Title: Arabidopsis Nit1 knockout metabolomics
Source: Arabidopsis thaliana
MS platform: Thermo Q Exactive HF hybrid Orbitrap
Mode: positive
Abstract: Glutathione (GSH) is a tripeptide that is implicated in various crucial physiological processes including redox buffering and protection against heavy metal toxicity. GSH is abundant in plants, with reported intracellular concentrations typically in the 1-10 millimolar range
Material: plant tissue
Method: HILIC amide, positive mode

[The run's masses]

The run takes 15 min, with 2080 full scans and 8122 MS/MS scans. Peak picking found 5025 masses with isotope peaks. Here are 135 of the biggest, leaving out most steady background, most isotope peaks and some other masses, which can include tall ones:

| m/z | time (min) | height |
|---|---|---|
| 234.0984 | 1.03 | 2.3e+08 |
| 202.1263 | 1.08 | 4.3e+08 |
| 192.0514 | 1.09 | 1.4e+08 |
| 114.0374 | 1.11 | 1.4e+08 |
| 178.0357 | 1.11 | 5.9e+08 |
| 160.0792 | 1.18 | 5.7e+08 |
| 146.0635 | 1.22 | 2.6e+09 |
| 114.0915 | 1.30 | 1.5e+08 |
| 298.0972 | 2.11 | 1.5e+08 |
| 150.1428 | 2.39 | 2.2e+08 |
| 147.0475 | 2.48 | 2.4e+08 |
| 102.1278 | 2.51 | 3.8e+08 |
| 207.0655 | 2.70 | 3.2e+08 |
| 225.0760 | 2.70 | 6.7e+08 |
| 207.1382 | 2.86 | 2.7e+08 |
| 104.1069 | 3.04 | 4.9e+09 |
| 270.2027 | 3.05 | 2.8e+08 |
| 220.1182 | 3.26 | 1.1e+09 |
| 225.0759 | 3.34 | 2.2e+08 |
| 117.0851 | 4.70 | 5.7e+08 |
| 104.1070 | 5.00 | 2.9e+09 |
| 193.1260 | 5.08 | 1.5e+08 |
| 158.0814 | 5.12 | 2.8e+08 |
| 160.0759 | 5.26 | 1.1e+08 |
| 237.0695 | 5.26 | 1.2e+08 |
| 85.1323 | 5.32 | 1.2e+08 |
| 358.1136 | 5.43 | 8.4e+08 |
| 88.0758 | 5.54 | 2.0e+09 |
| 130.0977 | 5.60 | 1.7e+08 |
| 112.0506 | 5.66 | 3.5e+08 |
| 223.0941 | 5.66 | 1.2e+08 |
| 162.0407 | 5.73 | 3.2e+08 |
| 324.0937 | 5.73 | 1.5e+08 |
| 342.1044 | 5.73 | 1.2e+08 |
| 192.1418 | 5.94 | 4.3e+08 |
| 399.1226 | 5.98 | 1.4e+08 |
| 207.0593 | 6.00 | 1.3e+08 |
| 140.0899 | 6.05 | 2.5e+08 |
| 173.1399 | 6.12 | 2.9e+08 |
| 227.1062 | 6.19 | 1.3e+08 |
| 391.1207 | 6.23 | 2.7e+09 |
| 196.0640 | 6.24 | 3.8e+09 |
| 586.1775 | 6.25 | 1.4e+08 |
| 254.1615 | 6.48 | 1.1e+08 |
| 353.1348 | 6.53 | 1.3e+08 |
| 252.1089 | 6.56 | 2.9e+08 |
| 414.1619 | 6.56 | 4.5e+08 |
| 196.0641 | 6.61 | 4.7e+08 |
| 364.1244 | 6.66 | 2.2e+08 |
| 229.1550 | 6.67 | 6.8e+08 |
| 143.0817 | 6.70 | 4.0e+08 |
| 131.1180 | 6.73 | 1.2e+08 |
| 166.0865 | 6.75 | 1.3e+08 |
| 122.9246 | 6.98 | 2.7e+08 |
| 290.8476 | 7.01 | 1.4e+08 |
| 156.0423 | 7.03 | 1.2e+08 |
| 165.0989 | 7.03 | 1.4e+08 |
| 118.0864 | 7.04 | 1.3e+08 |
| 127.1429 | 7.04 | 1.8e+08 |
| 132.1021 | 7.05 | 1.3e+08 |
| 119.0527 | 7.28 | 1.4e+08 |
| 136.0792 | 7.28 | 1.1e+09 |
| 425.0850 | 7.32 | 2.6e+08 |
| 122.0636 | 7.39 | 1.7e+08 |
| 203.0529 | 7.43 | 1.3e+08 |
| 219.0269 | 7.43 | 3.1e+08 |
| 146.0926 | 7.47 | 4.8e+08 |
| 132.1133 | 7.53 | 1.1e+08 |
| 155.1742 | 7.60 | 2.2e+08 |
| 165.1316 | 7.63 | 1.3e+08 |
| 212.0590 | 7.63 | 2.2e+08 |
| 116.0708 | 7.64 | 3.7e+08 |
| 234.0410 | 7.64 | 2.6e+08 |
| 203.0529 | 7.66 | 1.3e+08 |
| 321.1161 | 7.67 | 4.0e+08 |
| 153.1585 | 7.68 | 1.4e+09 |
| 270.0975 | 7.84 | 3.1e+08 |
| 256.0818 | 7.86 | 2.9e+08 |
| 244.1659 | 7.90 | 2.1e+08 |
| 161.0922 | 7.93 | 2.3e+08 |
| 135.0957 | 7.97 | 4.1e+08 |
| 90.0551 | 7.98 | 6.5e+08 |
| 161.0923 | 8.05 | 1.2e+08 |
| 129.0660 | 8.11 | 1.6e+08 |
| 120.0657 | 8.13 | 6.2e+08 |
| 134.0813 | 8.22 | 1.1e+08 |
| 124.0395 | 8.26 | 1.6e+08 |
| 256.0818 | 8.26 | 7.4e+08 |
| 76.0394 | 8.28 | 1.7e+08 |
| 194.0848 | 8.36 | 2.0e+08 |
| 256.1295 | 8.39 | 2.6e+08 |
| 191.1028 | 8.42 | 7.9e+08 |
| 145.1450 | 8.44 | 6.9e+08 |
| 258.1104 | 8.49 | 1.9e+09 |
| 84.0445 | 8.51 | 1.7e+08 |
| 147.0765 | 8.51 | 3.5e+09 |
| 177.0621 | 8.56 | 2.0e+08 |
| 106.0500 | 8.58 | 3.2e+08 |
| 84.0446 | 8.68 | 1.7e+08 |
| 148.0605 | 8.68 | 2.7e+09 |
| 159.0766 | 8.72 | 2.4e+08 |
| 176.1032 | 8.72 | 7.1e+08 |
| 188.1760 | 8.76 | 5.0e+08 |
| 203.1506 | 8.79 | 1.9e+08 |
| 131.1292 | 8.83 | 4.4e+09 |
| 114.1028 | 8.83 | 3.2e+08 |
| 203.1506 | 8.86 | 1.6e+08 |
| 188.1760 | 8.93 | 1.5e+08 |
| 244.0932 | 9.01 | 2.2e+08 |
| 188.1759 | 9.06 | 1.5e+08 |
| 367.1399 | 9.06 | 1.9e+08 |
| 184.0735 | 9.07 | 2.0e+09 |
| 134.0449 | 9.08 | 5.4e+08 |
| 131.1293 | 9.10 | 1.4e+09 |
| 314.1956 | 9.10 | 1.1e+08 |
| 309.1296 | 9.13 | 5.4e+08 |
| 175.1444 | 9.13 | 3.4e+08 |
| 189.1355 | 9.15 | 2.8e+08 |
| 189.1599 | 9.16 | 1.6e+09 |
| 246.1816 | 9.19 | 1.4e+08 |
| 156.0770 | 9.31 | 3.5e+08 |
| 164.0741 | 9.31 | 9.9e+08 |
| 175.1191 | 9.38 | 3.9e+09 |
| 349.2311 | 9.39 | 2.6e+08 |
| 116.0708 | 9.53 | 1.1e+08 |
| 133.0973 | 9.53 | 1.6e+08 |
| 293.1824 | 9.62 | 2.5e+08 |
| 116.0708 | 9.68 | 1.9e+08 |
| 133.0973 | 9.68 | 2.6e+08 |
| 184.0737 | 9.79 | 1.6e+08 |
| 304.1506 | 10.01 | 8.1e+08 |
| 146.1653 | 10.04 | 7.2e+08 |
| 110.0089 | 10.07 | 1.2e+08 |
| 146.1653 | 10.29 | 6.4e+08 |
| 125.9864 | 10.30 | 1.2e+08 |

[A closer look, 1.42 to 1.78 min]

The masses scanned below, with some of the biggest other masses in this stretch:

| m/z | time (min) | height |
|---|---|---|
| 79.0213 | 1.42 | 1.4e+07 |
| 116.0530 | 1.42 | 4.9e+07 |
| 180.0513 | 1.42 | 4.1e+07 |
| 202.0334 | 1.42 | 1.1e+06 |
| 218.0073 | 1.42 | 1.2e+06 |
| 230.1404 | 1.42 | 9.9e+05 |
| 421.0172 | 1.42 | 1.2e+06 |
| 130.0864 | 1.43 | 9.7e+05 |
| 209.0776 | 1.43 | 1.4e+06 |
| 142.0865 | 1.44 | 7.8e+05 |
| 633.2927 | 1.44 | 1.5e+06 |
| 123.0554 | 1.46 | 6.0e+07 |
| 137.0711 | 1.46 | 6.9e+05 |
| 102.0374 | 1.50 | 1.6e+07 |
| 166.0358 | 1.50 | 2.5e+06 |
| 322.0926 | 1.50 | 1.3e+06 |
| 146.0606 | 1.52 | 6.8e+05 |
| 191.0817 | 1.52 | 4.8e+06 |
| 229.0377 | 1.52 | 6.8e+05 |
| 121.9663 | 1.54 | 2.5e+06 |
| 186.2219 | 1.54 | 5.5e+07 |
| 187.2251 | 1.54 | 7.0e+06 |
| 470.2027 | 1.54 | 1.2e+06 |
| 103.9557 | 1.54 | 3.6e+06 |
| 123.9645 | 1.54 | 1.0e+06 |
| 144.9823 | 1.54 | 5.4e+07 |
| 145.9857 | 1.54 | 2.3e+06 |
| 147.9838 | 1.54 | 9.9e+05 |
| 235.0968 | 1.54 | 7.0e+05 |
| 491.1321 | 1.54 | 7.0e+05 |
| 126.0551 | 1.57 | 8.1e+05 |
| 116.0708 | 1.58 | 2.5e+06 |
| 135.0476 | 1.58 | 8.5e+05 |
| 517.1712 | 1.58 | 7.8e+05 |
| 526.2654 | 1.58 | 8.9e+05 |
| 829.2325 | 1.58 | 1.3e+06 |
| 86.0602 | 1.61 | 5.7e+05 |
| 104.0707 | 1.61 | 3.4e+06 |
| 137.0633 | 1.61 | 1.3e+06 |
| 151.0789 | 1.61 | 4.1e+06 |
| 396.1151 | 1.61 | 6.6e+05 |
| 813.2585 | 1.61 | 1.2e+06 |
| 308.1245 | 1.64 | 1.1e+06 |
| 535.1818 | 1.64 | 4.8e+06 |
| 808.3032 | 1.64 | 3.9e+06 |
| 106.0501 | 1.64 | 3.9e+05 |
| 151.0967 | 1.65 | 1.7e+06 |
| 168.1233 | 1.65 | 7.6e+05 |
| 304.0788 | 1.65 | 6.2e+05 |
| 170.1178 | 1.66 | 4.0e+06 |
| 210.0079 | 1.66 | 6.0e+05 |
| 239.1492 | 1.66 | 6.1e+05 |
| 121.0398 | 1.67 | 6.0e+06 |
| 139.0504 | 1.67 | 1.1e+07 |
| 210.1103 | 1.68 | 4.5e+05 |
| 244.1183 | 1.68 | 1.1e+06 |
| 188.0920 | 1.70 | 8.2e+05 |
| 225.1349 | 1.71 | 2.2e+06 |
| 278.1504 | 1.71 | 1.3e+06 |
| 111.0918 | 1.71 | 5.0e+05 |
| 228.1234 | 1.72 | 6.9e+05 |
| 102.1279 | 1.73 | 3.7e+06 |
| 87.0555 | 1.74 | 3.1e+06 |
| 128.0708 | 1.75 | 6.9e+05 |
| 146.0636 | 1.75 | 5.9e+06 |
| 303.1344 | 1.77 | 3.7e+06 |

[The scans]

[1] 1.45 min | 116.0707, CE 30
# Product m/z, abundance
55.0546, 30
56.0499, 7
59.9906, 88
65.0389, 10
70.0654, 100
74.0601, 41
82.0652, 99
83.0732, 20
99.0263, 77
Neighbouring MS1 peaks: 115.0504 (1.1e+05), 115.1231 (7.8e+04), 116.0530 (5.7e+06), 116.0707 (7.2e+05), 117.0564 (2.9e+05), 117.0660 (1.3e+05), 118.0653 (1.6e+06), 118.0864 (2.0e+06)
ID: Tentatively Proline, O=C(O)C1CCCN1 (C5H9NO2, [M+H]+). The spectrum may be mixed.

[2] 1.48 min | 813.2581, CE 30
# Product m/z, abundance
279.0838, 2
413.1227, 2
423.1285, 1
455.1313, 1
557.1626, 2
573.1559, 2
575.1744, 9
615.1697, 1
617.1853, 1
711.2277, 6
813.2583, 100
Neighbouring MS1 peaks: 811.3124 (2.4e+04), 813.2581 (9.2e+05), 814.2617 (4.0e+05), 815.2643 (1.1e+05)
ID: Likely formula C38H46O18 ([M+Na]+, ion C38H46NaO18+). Another ion of the same compound would help confirm this.
Fragment ions: m/z 813.2583 precursor | m/z 617.1853 C28H34NaO14+ | m/z 615.1697 C28H32NaO14+ | m/z 575.1744 C26H32NaO13+ | m/z 557.1626 C26H30NaO12+ | m/z 455.1313 C22H24NaO9+ | m/z 423.1285 C20H23O10+ | m/z 413.1227 C22H21O8+ | m/z 279.0838 C12H16NaO6+

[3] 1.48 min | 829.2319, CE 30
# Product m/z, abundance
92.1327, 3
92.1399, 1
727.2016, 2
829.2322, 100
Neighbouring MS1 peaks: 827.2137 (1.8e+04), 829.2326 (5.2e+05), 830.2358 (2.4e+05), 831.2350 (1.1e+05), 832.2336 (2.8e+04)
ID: Comes out with scan 2, and the two masses fit one molecule, C38H46O18, as [M+Na]+ there and [M+K]+ here. That would make the ion C38H46KO18+.

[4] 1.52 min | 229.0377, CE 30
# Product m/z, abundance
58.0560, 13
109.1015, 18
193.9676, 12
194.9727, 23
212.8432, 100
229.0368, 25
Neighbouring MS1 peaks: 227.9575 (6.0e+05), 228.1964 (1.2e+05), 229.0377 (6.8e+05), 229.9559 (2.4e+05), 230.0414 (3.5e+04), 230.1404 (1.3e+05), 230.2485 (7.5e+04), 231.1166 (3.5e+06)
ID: Ion formula C10H10KN2O2+; adduct and structure open. Another ion of the same compound would help confirm this. Some main peaks are unassigned, so the spectrum may be mixed.

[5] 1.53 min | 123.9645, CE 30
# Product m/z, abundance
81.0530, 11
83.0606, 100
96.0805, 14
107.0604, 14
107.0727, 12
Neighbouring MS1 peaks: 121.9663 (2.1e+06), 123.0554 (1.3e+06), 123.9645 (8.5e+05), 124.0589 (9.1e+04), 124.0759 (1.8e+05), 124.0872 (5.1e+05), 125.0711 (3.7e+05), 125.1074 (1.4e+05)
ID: Unassigned.

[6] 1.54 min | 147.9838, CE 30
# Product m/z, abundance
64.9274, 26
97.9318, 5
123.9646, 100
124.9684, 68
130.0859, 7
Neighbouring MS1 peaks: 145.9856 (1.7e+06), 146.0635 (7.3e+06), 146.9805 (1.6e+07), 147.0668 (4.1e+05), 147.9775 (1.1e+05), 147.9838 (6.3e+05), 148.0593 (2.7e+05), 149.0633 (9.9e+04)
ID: Likely inorganic or metal-containing ion.

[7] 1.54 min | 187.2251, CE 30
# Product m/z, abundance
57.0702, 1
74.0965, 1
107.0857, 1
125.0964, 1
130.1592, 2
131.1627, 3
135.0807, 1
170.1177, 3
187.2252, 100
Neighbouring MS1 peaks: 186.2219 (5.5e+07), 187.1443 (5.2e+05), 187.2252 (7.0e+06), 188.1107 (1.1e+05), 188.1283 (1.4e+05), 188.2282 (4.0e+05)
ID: Ion formula C12H28N+; adduct and structure open. The selected precursor is its M+1 isotope peak.

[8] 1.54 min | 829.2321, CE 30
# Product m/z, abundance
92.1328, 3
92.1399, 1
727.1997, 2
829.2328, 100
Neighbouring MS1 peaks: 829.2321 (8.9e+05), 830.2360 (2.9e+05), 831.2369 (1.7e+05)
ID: Comes out with scan 2, and the two masses fit one molecule, C38H46O18, as [M+Na]+ there and [M+K]+ here. So this ion is probably C38H46KO18+.

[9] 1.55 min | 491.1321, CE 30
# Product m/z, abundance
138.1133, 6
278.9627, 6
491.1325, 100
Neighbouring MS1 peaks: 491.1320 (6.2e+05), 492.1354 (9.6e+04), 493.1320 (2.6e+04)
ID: Ion formula C22H28KO10+; adduct and structure open. Another ion of the same compound would help confirm this.

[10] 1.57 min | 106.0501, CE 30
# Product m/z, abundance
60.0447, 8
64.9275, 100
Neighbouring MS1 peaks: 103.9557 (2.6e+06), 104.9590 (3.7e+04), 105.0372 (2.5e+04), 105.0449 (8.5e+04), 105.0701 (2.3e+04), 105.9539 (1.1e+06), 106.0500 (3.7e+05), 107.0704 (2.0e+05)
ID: Ion formula C3H8NO3+; adduct and structure open. Some main peaks are unassigned, so the spectrum may be mixed. The spectrum may be mixed.

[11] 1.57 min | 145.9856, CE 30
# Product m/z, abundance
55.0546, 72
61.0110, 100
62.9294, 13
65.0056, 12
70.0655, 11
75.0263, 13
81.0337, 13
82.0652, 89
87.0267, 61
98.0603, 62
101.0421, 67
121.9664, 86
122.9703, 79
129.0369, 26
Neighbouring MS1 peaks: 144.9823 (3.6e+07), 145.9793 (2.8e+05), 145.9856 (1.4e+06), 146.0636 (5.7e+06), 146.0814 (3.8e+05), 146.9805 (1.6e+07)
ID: Not annotated. The spectrum may be mixed.

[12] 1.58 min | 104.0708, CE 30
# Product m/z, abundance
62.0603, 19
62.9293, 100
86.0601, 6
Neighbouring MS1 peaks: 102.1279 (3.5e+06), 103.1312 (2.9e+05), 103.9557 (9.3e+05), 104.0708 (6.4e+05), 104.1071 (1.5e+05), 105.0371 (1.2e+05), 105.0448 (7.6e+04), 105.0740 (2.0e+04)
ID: Ion formula C4H10NO2+; adduct and structure open. Some main peaks are unassigned, so the spectrum may be mixed. The spectrum may be mixed.

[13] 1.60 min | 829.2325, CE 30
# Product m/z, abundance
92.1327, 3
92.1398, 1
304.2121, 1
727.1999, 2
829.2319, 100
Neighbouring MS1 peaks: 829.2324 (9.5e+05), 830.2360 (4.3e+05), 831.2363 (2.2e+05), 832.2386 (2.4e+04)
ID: Comes out with scan 2, and the two masses fit one molecule, C38H46O18, as [M+Na]+ there and [M+K]+ here. That would make the ion C38H46KO18+.

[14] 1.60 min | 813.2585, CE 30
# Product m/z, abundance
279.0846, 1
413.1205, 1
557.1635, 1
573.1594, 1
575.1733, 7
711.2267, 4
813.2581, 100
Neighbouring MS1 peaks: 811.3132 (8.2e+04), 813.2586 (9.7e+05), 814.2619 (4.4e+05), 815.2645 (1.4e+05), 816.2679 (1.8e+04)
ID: Likely formula C38H46O18 ([M+Na]+, ion C38H46NaO18+). Another ion of the same compound would help confirm this.
Fragment ions: m/z 813.2581 precursor | m/z 711.2267 C34H40NaO15+ | m/z 575.1733 C26H32NaO13+ | m/z 557.1635 C26H30NaO12+ | m/z 413.1205 C20H22NaO8+ | m/z 279.0846 C12H16NaO6+

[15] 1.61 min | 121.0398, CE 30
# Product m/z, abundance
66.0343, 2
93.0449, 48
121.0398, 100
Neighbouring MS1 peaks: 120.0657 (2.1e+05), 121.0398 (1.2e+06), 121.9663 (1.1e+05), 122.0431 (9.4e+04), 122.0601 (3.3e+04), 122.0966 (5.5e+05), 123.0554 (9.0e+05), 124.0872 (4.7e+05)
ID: Ion formula C6H5N2O+; adduct and structure open.
Fragment ions: m/z 121.0398 precursor | m/z 93.0449 C5H5N2+ (CO lost) | m/z 66.0343 C4H4N+ (C2HNO lost)
Structure candidates for C6H4N2O [M+H]+, most likely first: 2-formylpyrrole-1-carbonitrile, N#Cn1cccc1C=O, p=0.04 | pyrrolo[1,2-a]imidazol-5-one, O=C1C=Cc2nccn21, p=0.04 | 5-formyl-1H-pyrrole-2-carbonitrile, N#Cc1ccc(C=O)[nH]1, p=0.04 | none of these, p=0.88

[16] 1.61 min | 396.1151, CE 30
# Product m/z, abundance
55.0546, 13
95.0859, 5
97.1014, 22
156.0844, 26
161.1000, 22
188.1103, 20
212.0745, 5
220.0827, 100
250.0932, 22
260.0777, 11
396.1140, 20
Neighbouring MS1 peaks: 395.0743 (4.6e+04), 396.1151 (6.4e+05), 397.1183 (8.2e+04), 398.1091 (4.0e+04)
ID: Tentative formulas, best first: C15H26NO7S2+, score 0.11. Mass differences fit C6H8O6 to 220.0827. Fragments with one fitting formula: 97.1014 C7H13+, 55.0546 C4H7+.

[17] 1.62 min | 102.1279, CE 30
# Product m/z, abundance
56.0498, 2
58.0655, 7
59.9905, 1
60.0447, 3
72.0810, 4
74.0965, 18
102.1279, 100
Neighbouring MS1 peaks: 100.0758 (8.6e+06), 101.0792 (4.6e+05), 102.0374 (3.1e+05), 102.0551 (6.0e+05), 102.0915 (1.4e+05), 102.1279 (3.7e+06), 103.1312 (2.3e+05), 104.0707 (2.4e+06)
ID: Likely formula C6H15N ([M+H]+, ion C6H16N+).
Fragment ions: m/z 102.1279 precursor | m/z 74.0965 C4H12N+ (C2H4 lost) | m/z 72.0810 C4H10N+ (C2H6 lost) | m/z 58.0655 C3H8N+ (C3H8 lost)
Structure candidates for C6H15N [M+H]+, most likely first: Triethylamine, CCN(CC)CC, p=0.44 | none of these, p=0.56

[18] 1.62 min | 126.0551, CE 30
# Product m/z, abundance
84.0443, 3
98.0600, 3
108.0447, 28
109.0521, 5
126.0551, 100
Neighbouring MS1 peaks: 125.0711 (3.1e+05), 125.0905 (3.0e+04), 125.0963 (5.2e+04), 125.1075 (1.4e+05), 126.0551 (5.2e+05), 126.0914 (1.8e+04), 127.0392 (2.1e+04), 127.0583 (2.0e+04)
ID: Likely formula C6H7NO2 ([M+H]+, ion C6H8NO2+).
Fragment ions: m/z 126.0551 precursor | m/z 109.0521 C6H7NO+• | m/z 108.0447 C6H6NO+ (H2O lost) | m/z 98.0600 C5H8NO+ (CO lost) | m/z 84.0443 C4H6NO+ (C2H2O lost)

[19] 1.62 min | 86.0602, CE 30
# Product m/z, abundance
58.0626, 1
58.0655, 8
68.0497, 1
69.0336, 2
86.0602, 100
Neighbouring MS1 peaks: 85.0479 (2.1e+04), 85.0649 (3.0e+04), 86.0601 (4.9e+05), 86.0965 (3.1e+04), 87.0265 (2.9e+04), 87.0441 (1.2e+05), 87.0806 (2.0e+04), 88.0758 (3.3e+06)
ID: Likely formula C4H7NO ([M+H]+, ion C4H8NO+).
Fragment ions: m/z 86.0602 precursor | m/z 69.0336 C4H5O+ (NH3 lost) | m/z 68.0497 C4H6N+ (H2O lost) | m/z 58.0655 C3H8N+ (CO lost)
Structure candidates for C4H7NO [M+H]+, most likely first: 2-Pyrrolidinone, OC1=NCCC1, p=0.10 | 3-aminobut-3-en-2-one, C=C(N)C(C)=O, p=0.06 | Methacrylamide, C=C(C)C(N)=O, p=0.04 | none of these, p=0.80

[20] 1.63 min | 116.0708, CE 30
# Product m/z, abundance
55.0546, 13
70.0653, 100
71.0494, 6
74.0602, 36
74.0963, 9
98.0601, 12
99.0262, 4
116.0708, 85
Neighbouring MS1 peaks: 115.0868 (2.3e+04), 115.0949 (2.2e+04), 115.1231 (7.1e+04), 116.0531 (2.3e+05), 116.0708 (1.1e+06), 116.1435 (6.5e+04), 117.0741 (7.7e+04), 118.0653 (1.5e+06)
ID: Likely formula C5H9NO2 ([M+H]+, ion C5H10NO2+).
Fragment ions: m/z 116.0708 precursor | m/z 98.0601 C5H8NO+ (H2O lost) | m/z 74.0602 C3H8NO+ (C2H2O lost) | m/z 71.0494 C4H7O+ (CH3NO lost) | m/z 70.0653 C4H8N+ (CH2O2 lost) | m/z 55.0546 C4H7+ (CH3NO2 lost)

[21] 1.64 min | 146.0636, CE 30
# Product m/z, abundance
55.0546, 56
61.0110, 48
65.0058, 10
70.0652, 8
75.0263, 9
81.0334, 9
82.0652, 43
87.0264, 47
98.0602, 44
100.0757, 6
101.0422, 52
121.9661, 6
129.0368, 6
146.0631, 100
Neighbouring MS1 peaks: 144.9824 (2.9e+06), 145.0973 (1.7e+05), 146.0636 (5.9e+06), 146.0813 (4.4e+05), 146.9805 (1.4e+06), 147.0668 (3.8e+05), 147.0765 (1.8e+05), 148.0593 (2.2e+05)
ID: Ion formula C6H12NOS+; adduct and structure open.
Fragment ions: m/z 146.0631 precursor | m/z 129.0368 C6H9OS+ (NH3 lost) | m/z 101.0422 C5H9S+ (CH3NO lost) | m/z 100.0757 C5H10NO+ (CH2S lost) | m/z 98.0602 C5H8NO+ (CH4S lost) | m/z 87.0264 C4H7S+ (C2H5NO lost) | m/z 82.0652 C5H8N+ (CH4OS lost) | m/z 81.0334 C5H5O+ | m/z 75.0263 C3H7S+ (C3H5NO lost) | m/z 70.0652 C4H8N+ (C2H4OS lost) | m/z 65.0058 CH5OS+ (C5H7N lost) | m/z 61.0110 C2H5S+ (C4H7NO lost) | m/z 55.0546 C4H7+ (C2H5NOS lost)

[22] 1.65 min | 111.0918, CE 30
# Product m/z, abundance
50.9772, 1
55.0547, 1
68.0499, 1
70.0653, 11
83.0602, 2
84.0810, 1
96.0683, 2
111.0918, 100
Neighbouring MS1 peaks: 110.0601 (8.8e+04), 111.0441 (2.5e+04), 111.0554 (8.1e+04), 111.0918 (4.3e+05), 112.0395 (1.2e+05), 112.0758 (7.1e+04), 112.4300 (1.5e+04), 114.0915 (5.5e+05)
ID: Ion formula C6H11N2+; adduct and structure open.
Fragment ions: m/z 111.0918 precursor | m/z 84.0810 C5H10N+ (HCN lost) | m/z 83.0602 C4H7N2+ (C2H4 lost) | m/z 70.0653 C4H8N+ (C2H3N lost) | m/z 68.0499 C4H6N+ (C2H5N lost) | m/z 55.0547 C4H7+ (C2H4N2 lost)

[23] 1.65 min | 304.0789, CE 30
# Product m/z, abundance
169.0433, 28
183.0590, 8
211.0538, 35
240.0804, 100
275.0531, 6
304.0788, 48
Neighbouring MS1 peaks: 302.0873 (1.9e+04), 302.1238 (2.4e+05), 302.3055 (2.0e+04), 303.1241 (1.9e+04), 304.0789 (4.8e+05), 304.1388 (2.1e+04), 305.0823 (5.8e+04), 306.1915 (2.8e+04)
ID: Tentative formulas, best first: C11H18N3O3S2+, score 0.71. Top candidate: [M+H]+ of C11H17N3O3S2. Assuming C11H18N3O3S2+: assigned ions: 275.0531 C10H15N2O3S2+, 240.0804 C10H14N3O2S+, 211.0538 C9H11N2O2S+, 183.0590 C8H11N2OS+, 169.0433 C7H9N2OS+.

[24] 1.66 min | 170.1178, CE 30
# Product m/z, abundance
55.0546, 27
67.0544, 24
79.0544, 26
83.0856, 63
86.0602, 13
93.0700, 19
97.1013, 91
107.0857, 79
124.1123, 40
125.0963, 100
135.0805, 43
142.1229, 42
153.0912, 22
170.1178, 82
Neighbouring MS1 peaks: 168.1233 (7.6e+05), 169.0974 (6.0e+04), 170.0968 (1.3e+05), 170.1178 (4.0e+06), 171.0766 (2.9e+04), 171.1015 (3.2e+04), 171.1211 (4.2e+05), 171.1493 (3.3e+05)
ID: Ion formula C9H16NO2+; adduct and structure open.
Fragment ions: m/z 170.1178 precursor | m/z 153.0912 C9H13O2+ (NH3 lost) | m/z 142.1229 C8H16NO+ (CO lost) | m/z 135.0805 C9H11O+ (H2O + NH3 lost) | m/z 125.0963 C8H13O+ (CH3NO lost) | m/z 124.1123 C8H14N+ (CH2O2 lost) | m/z 107.0857 C8H11+ (CH5NO2 lost) | m/z 97.1013 C7H13+ (C2H3NO2 lost) | m/z 93.0700 C7H9+ (C2H7NO2 lost) | m/z 86.0602 C4H8NO+ (C5H8O lost) | m/z 83.0856 C6H11+ (C3H5NO2 lost) | m/z 79.0544 C6H7+ (C3H9NO2 lost) | m/z 67.0544 C5H7+ | m/z 55.0546 C4H7+

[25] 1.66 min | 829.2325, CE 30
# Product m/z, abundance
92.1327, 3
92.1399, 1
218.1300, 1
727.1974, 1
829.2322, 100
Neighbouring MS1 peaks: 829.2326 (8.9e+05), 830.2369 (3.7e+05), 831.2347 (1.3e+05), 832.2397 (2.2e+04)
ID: Appears at about the same time as scan 2, and the two masses fit one molecule, C38H46O18, as [M+Na]+ there and [M+K]+ here. The ion is then C38H46KO18+.

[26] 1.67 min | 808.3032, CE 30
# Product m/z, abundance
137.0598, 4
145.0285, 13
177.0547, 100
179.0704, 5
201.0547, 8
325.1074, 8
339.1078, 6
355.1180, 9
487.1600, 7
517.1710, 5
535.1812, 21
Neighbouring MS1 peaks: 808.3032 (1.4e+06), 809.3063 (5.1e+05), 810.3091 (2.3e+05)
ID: Comes out with scan 2, and the two masses fit one molecule, C38H46O18, as [M+Na]+ there and [M+NH4]+ here. The ion is then C38H50NO18+.
Fragment ions: m/z 535.1812 C26H31O12+ | m/z 517.1710 C26H29O11+ | m/z 487.1600 C25H27O10+ | m/z 355.1180 C20H19O6+ | m/z 339.1078 C16H19O8+ | m/z 325.1074 C19H17O5+ | m/z 201.0547 C12H9O3+ | m/z 179.0704 C10H11O3+ | m/z 177.0547 C10H9O3+ | m/z 145.0285 C9H5O2+ | m/z 137.0598 C8H9O2+

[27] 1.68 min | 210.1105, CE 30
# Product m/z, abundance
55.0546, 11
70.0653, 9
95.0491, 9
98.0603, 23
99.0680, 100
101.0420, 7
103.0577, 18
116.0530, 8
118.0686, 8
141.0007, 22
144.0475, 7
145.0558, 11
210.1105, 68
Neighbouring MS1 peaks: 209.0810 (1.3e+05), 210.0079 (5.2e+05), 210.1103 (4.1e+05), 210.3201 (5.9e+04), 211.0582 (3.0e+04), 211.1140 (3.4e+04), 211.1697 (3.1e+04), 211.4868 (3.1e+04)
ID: Ion formula probably C9H17NNaO3+. Another ion of the same compound would help confirm this. The spectrum may be mixed.
Fragment ions: m/z 210.1105 precursor | m/z 98.0603 C5H8NO+ | m/z 95.0491 C6H7O+ | m/z 70.0653 C4H8N+ | m/z 55.0546 C4H7+

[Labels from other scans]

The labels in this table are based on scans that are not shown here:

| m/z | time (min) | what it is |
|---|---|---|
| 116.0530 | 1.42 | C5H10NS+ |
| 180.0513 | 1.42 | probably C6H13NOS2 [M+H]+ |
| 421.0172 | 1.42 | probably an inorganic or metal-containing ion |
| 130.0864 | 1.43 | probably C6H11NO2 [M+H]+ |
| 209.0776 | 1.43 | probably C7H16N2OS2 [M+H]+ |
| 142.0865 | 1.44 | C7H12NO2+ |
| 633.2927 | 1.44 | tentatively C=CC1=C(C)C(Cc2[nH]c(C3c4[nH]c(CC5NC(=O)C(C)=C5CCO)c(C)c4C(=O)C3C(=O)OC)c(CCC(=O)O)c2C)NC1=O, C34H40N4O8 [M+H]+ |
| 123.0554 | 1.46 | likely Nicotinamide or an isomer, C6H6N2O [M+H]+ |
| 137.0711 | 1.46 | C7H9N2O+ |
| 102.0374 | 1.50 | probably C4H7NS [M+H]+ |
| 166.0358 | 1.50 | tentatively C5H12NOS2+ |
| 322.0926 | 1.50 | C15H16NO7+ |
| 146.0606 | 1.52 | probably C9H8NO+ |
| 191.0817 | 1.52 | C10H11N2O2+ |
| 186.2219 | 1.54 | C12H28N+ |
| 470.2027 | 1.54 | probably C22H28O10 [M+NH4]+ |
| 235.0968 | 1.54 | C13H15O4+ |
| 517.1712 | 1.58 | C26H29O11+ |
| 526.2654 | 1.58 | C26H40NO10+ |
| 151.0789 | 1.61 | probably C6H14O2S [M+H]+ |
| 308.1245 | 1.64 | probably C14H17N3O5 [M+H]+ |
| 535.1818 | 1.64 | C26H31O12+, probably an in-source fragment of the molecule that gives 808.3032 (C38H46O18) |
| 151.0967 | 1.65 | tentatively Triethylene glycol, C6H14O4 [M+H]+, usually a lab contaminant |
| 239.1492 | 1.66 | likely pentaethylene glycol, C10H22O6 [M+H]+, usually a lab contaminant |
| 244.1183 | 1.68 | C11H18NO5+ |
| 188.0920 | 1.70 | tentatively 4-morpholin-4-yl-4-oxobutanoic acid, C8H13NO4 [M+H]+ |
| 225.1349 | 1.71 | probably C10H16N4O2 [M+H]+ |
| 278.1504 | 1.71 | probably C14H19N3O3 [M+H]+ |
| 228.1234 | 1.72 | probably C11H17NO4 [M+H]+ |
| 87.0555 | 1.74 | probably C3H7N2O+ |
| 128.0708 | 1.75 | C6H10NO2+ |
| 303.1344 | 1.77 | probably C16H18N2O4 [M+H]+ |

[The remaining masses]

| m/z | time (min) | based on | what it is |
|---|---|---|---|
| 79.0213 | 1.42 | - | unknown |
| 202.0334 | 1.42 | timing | probably [M+Na]+ of the molecule that gives 180.0513 (C6H13NOS2) |
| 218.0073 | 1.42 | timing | probably [M+K]+ of the molecule that gives 180.0513 (C6H13NOS2) |
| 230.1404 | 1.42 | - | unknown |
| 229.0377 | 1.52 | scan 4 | probably C10H10KN2O2+ (the spectrum may be mixed) |
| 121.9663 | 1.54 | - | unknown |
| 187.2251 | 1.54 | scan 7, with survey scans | probably an isotope peak of 186.2219 |
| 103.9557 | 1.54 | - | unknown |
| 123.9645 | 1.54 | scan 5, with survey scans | probably an isotope peak of 121.9663 |
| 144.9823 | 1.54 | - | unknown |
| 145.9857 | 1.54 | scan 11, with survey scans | probably an isotope peak of 144.9823 |
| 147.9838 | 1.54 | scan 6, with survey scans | probably an isotope peak of 144.9823 |
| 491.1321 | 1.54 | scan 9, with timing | probably [M+K]+ of the molecule that gives 470.2027 (C22H28O10) |
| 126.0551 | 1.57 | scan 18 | probably C6H7NO2 [M+H]+ |
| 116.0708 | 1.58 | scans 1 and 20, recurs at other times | tentatively Proline, C5H9NO2 [M+H]+ (the spectrum may be mixed) (perhaps background, or a peak's tail) |
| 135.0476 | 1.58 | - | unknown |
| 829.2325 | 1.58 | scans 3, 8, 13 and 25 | probably C38H46KO18+ |
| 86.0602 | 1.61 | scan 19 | probably C4H7NO [M+H]+ |
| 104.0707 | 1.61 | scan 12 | probably C4H10NO2+ (the spectrum may be mixed) |
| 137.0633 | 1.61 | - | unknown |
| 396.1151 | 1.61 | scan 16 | unknown |
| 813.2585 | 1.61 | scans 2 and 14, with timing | probably [M+Na]+ of the molecule that gives 808.3032 (C38H46O18) |
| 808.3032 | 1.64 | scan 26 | probably C38H46O18 [M+NH4]+ |
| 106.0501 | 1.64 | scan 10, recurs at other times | probably C3H8NO3+ (the spectrum may be mixed) (perhaps background, or a peak's tail) |
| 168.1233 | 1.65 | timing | probably [M+NH4]+ of the molecule that gives 151.0967 (tentatively Triethylene glycol), usually a lab contaminant |
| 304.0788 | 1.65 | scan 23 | unknown |
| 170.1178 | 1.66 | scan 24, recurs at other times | C9H16NO2+ (perhaps background, or a peak's tail) |
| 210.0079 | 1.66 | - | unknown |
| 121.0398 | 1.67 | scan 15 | C6H5N2O+ |
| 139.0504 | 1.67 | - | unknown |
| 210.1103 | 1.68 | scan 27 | tentatively C9H17NNaO3+ (the spectrum may be mixed) |
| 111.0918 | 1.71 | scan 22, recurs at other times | C6H11N2+ (perhaps background, or a peak's tail) |
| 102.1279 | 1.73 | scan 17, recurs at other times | probably C6H15N [M+H]+ (perhaps background, or a peak's tail) |
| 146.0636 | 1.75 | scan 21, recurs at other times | C6H12NOS+ (perhaps background, or a peak's tail) |

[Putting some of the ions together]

- At 1.42 min, 3 masses probably come from one molecule, C6H13NOS2: 180.0513 [M+H]+, 202.0334 [M+Na]+ and 218.0073 [M+K]+.
- At 1.54 min, 2 masses probably come from one molecule, C22H28O10: 470.2027 [M+NH4]+ and 491.1321 [M+K]+.
- At 1.64 min, 3 masses probably come from one molecule, C38H46O18: 808.3032 [M+NH4]+, 813.2585 [M+Na]+ and 535.1818 fragment.
- At 1.65 min, 2 masses probably come from one molecule, tentatively Triethylene glycol (C6H14O4), usually a lab contaminant: 151.0967 [M+H]+ and 168.1233 [M+NH4]+.